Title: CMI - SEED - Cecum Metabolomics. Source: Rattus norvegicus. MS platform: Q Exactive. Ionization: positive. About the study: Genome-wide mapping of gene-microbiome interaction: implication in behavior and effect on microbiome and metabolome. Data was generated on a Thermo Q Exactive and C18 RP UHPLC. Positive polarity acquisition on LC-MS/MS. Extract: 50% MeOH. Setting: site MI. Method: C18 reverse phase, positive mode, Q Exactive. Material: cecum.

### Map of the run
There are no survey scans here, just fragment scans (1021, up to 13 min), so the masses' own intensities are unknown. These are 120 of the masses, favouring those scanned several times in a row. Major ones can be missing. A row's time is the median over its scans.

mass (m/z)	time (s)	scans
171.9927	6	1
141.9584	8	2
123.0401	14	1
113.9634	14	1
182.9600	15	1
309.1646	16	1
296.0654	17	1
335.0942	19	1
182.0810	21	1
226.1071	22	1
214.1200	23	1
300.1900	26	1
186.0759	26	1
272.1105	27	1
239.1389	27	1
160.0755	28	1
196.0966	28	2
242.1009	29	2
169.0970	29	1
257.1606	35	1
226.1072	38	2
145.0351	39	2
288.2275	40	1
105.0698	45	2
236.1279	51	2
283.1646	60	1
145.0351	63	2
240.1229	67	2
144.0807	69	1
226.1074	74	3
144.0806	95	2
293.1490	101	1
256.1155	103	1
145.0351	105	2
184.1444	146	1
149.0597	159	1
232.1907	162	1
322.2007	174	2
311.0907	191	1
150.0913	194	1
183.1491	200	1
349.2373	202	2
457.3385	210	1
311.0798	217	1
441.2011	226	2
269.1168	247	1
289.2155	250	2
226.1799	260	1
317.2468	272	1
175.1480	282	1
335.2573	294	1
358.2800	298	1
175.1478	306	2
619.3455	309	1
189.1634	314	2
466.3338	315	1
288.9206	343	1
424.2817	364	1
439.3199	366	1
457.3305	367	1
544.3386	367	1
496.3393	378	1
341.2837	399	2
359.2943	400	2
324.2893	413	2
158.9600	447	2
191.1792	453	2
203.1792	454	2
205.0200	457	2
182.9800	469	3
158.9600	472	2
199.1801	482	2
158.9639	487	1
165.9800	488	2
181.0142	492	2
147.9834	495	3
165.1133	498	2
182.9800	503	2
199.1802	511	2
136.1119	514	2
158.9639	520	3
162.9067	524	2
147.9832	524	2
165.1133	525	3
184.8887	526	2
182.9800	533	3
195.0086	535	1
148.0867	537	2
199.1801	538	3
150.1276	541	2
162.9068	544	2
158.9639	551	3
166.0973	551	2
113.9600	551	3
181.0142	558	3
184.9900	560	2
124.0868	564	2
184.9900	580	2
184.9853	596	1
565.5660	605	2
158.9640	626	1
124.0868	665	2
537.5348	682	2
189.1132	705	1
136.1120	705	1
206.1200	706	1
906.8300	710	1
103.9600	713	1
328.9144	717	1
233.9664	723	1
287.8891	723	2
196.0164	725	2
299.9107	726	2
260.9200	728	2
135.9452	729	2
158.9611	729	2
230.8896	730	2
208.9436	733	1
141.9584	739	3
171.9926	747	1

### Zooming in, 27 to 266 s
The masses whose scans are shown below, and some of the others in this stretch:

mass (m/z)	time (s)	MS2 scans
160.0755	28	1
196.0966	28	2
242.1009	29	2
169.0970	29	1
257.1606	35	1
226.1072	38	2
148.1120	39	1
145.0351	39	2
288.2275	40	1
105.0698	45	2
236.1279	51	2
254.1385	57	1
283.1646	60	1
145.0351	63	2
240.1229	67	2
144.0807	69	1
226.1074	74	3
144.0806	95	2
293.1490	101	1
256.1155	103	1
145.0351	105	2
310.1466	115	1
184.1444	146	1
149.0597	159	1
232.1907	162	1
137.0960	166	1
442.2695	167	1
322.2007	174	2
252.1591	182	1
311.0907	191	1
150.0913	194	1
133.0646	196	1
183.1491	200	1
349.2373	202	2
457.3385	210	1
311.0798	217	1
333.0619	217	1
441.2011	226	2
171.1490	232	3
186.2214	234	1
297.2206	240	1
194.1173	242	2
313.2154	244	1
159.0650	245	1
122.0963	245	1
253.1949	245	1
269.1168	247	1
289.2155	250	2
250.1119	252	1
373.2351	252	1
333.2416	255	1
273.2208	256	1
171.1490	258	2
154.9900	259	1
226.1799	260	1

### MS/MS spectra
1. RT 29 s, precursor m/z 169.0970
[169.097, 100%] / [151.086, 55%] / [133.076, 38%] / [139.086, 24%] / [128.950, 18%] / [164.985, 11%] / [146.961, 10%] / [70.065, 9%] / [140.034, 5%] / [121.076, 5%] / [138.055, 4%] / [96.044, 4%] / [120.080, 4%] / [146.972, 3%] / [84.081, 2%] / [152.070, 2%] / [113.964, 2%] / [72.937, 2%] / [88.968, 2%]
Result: C8H13N2O2+; most likely C8H12N2O2 as [M+H]+. No structure assigned.
Fragment ions:
169.097 precursor
151.086 C8H11N2O+
139.086 C7H11N2O+
138.055 C7H8NO2+
133.076 C8H9N2+
121.076 C7H9N2+
96.044 C5H6NO+
84.081 C5H10N+
70.065 C4H8N+
Candidates for C8H12N2O2 [M+H]+, with the chance of each:
0.23 2-[5-(2-hydroxyethyl)pyrazin-2-yl]ethanol, OCCc1cnc(CCO)cn1
0.19 2-[3-(2-hydroxyethyl)pyrazin-2-yl]ethanol, OCCc1nccnc1CCO
0.58 not listed

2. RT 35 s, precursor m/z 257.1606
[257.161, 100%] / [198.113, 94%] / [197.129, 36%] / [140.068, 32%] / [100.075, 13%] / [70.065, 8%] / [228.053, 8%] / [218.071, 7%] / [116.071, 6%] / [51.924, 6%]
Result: C11H21N4O3+; most likely C11H20N4O3 as [M+H]+. No structure assigned. Likely class: Carboxylic acids and derivatives.
Fragment ions:
257.161 precursor
198.113 C10H16NO3+
197.129 C10H17N2O2+
140.068 C5H8N4O+•
116.071 C5H10NO2+
100.075 C5H10NO+
70.065 C4H8N+
Candidates for C11H20N4O3 [M+H]+, with the chance of each:
0.16 N=C(N)NCCCCC(=O)N1CCCC1C(=O)O (in silico)
0.84 not listed

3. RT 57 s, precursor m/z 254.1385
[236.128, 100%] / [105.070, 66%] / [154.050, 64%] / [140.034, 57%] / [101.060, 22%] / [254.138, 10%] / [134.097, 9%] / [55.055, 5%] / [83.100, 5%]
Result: Tentative composition C13H20NO4+.
Fragment ions:
254.138 precursor
236.128 C13H18NO3+
154.050 C7H8NO3+
140.034 C6H6NO3+
134.097 C9H12N+
105.070 C8H9+
101.060 C5H9O2+
55.055 C4H7+

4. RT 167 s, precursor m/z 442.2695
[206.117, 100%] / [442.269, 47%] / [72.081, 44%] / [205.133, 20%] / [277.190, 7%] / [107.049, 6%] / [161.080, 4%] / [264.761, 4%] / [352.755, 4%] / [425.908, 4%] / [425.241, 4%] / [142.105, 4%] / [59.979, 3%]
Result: C25H36N3O4+; most likely C25H35N3O4 as [M+H]+. No structure assigned. Likely class: Phenols.
Fragment ions:
442.269 precursor
277.190 C16H25N2O2+
206.117 C12H16NO2+
205.133 C12H17N2O+
107.049 C7H7O+
72.081 C4H10N+
Candidates for C25H35N3O4 [M+H]+, with the chance of each:
0.17 NCCCCN(CCCNC(=O)CCc1ccc(O)cc1)C(=O)CCc1ccc(O)cc1 (in silico)
0.03 O=C(CCc1ccc(O)cc1)NCCCCNCCCNC(=O)CCc1ccc(O)cc1 (in silico)
0.80 not listed

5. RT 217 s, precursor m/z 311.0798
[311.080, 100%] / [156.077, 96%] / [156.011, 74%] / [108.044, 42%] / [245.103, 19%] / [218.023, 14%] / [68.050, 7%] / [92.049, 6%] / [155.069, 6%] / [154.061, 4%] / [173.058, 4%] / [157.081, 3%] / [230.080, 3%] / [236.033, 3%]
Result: [M+H]+, C12H14N4O4S, COc1cc(NS(=O)(=O)c2ccc(N)cc2)nc(OC)n1, Sulfadimethoxine [level 2] The spectrum does not separate it from Sulfadoxine (COc1ncnc(NS(=O)(=O)c2ccc(N)cc2)c1OC). Compound class: Benzenoids > Benzene and substituted derivatives.
Fragment ions:
311.080 precursor
245.103 C12H13N4O2+
218.023 C6H8N3O4S+
156.077 C6H10N3O2+
156.011 C6H6NO2S+
154.061 C6H8N3O2+
108.044 C6H6NO+
92.049 C6H6N+

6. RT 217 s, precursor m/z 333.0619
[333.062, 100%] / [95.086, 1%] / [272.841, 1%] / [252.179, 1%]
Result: Elutes with scan 5, and the two masses fit one molecule, C12H14N4O4S, as [M+H]+ there and [M+Na]+ here. The ion is then C12H14N4NaO4S+.

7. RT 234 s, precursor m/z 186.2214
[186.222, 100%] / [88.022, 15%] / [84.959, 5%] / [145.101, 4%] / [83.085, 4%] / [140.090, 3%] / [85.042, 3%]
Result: Tentative composition C12H28N+.

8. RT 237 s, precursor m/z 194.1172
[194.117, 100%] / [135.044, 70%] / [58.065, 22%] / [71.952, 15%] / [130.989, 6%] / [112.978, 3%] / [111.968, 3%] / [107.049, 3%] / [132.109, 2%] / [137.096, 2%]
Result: C11H16NO2+; most likely C11H16NO2 as [M]+. No structure assigned.
Fragment ions:
194.117 precursor
135.044 C8H7O2+
58.065 C3H8N+
Candidates for C11H16NO2 [M]+, with the chance of each:
0.48 (4-carboxyphenyl)methyl-trimethylazanium, C[N+](C)(C)Cc1ccc(C(=O)O)cc1
0.03 (3-carboxyphenyl)methyl-trimethylazanium, C[N+](C)(C)Cc1cccc(C(=O)O)c1
0.49 not listed

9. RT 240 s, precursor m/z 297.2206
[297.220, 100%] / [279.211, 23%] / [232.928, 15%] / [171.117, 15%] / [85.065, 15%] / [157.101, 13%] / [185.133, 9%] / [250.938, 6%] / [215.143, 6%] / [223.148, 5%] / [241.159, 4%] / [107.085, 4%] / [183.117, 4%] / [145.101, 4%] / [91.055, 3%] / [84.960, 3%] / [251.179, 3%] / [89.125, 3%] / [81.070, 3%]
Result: Composition C21H29O+; not identified further. This scan alone may not settle the call.
Fragment ions:
297.220 precursor
279.211 C21H27+
251.179 C19H23+
241.159 C17H21O+
223.148 C17H19+
215.143 C15H19O+
185.133 C14H17+
183.117 C14H15+
171.117 C13H15+
157.101 C12H13+
145.101 C11H13+
107.085 C8H11+
91.055 C7H7+
85.065 C5H9O+
81.070 C6H9+

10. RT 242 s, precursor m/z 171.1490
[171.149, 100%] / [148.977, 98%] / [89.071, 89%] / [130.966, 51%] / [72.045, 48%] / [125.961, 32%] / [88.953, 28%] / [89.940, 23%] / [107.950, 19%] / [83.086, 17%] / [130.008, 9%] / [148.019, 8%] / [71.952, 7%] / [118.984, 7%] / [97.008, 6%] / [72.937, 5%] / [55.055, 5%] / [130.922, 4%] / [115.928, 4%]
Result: Tentative composition C9H19N2O+.

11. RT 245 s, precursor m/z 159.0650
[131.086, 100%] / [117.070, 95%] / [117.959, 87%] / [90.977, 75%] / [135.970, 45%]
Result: Tentative composition C7H11O4+. This scan alone may not settle the call.

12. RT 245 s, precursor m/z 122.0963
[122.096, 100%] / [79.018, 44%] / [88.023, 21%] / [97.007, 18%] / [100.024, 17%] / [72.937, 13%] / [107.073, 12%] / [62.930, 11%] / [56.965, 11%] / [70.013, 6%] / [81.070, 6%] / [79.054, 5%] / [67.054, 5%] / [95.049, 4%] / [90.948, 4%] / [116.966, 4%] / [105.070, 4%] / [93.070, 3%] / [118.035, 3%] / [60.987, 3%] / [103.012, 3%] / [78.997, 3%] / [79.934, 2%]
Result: C8H12N+; most likely C8H11N as [M+H]+. No structure assigned.

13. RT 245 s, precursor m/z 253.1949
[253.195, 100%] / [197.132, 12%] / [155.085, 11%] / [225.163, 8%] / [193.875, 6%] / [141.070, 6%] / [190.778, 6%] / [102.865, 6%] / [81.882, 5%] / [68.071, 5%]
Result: Tentative composition C19H25+.
Fragment ions:
253.195 precursor
225.163 C17H21+
197.132 C15H17+
155.085 C12H11+
141.070 C11H9+

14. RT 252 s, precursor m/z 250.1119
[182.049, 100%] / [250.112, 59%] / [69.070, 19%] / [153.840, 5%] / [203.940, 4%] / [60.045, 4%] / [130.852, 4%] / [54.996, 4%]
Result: Tentative composition C11H16N5S+.
Fragment ions:
250.112 precursor
182.049 C6H8N5S+
69.070 C5H9+
Candidates for C11H15N5S [M+H]+, with the chance of each:
0.22 N-(3-methylbut-2-enyl)-2-methylsulfanyl-7H-purin-6-amine, CSc1nc(NCC=C(C)C)c2[nH]cnc2n1
0.78 not listed

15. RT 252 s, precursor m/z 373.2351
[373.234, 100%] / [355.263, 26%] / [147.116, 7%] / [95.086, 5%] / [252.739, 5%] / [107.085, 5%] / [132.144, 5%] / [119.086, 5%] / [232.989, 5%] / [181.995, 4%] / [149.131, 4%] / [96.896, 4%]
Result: Tentative composition C21H34NaO4+. This scan alone may not settle the call.

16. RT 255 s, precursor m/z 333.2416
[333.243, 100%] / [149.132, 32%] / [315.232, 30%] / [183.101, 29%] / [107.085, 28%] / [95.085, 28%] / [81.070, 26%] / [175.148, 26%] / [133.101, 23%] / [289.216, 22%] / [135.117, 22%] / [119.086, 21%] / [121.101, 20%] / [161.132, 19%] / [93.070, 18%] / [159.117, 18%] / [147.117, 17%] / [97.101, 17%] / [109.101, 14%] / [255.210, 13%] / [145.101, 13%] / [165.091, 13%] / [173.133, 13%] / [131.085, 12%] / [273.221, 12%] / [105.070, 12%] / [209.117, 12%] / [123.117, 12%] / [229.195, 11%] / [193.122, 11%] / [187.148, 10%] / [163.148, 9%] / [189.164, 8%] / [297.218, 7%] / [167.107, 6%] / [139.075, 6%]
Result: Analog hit: Agatholal | C=C1CCC2C(C)(C=O)CCCC2(C)C1CCC(C)=CCO | [M+H-H2O]+ | delta +46.0055 | +CH2O2. Ion formula C21H33O3+. The formula is firmer than the structure.
Fragment ions:
333.243 precursor
315.232 C21H31O2+
289.216 C19H29O2+
193.122 C12H17O2+
189.164 C14H21+
187.148 C14H19+
183.101 C10H15O3+
175.148 C13H19+
173.133 C13H17+
167.107 C10H15O2+
165.091 C10H13O2+
163.148 C12H19+
161.132 C12H17+
159.117 C12H15+
149.132 C11H17+
147.117 C11H15+
145.101 C11H13+
139.075 C8H11O2+
135.117 C10H15+
133.101 C10H13+
131.085 C10H11+
123.117 C9H15+
121.101 C9H13+
119.086 C9H11+
109.101 C8H13+
107.085 C8H11+
105.070 C8H9+
95.085 C7H11+
93.070 C7H9+
81.070 C6H9+

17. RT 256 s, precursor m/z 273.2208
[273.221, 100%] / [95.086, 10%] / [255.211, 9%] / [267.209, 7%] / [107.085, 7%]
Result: C19H29O+; most likely C19H28O as [M+H]+. No structure assigned.
Fragment ions:
273.221 precursor
255.211 C19H27+
107.085 C8H11+
95.086 C7H11+
Candidates for C19H28O [M+H]+, with the chance of each:
0.31 5a-Androst-3-en-17-one, CC12CCC3C(CCC4C=CCCC43C)C1CCC2=O
0.07 CC1CCC2C(=CCC3C2CCC2(C)C(=O)CCC32)C1
0.03 CC12CCC3C(CC=C4CCCCC43C)C1CCC2=O
0.59 not listed

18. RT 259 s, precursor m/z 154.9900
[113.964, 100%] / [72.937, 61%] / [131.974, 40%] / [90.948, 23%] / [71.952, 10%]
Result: Reads as inorganic or metal-containing ion.

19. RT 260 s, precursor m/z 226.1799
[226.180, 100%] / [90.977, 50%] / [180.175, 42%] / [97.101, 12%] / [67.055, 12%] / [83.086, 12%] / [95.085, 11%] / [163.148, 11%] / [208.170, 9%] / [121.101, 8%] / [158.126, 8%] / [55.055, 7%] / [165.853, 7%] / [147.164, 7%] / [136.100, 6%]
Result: C13H24NO2+; most likely C13H23NO2 as [M+H]+. No structure assigned.
Fragment ions:
226.180 precursor
208.170 C13H22NO+
180.175 C12H22N+
163.148 C12H19+
121.101 C9H13+
97.101 C7H13+
95.085 C7H11+
83.086 C6H11+
67.055 C5H7+
55.055 C4H7+

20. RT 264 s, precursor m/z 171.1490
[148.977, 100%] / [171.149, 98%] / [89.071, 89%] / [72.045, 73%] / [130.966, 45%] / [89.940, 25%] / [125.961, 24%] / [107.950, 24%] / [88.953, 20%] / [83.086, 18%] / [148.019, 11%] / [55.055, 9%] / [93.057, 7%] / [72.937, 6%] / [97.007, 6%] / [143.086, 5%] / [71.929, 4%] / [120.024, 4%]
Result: Tentative composition C9H19N2O+.

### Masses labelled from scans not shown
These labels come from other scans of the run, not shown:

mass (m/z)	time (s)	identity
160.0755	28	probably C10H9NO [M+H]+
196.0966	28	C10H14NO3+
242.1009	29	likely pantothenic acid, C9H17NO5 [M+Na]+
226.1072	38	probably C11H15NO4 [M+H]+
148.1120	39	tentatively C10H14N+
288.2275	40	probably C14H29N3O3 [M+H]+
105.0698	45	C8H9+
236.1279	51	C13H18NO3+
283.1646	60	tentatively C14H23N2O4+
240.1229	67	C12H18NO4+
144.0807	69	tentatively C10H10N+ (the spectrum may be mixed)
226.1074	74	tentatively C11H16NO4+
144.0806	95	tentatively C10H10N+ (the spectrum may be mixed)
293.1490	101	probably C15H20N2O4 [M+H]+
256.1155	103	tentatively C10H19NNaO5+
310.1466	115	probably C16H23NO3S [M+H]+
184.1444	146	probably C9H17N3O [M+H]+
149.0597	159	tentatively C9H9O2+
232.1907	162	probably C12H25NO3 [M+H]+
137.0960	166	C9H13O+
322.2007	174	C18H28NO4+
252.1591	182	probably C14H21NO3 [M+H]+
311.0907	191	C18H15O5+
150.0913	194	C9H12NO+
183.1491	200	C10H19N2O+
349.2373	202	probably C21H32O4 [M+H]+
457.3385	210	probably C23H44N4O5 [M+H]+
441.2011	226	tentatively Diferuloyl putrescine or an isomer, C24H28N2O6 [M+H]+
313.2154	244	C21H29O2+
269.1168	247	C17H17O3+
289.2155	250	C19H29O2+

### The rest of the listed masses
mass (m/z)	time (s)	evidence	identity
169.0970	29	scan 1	probably C8H12N2O2 [M+H]+
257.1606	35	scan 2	probably C11H20N4O3 [M+H]+
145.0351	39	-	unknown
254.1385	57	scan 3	tentatively C13H20NO4+
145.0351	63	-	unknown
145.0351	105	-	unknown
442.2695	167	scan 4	probably C25H35N3O4 [M+H]+
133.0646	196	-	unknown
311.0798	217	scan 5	putatively Sulfadimethoxine or an isomer, C12H14N4O4S [M+H]+, often an added standard
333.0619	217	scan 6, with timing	probably [M+Na]+ of the molecule that gives 311.0798 (putatively Sulfadimethoxine or an isomer), often an added standard
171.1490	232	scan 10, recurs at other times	tentatively C9H19N2O+ (perhaps background, or a peak's tail)
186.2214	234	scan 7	tentatively C12H28N+
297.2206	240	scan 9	probably C21H29O+
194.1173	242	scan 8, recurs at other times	probably C11H16NO2 [M]+ (perhaps background, or a peak's tail)
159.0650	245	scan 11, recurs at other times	tentatively C7H11O4+ (perhaps background, or a peak's tail)
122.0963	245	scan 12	probably C8H11N [M+H]+
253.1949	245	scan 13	tentatively C19H25+
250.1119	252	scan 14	tentatively C11H16N5S+
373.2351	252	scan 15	tentatively C21H34NaO4+
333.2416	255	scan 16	C21H33O3+
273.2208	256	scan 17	probably C19H28O [M+H]+
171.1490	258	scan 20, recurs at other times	tentatively C9H19N2O+ (perhaps background, or a peak's tail)
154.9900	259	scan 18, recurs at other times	probably an inorganic or metal-containing ion (perhaps background, or a peak's tail)
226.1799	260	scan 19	probably C13H23NO2 [M+H]+

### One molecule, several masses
- At 217 s, 2 masses probably come from one molecule, putatively Sulfadimethoxine or an isomer (C12H14N4O4S), often an added standard: 311.0798 [M+H]+ and 333.0619 [M+Na]+.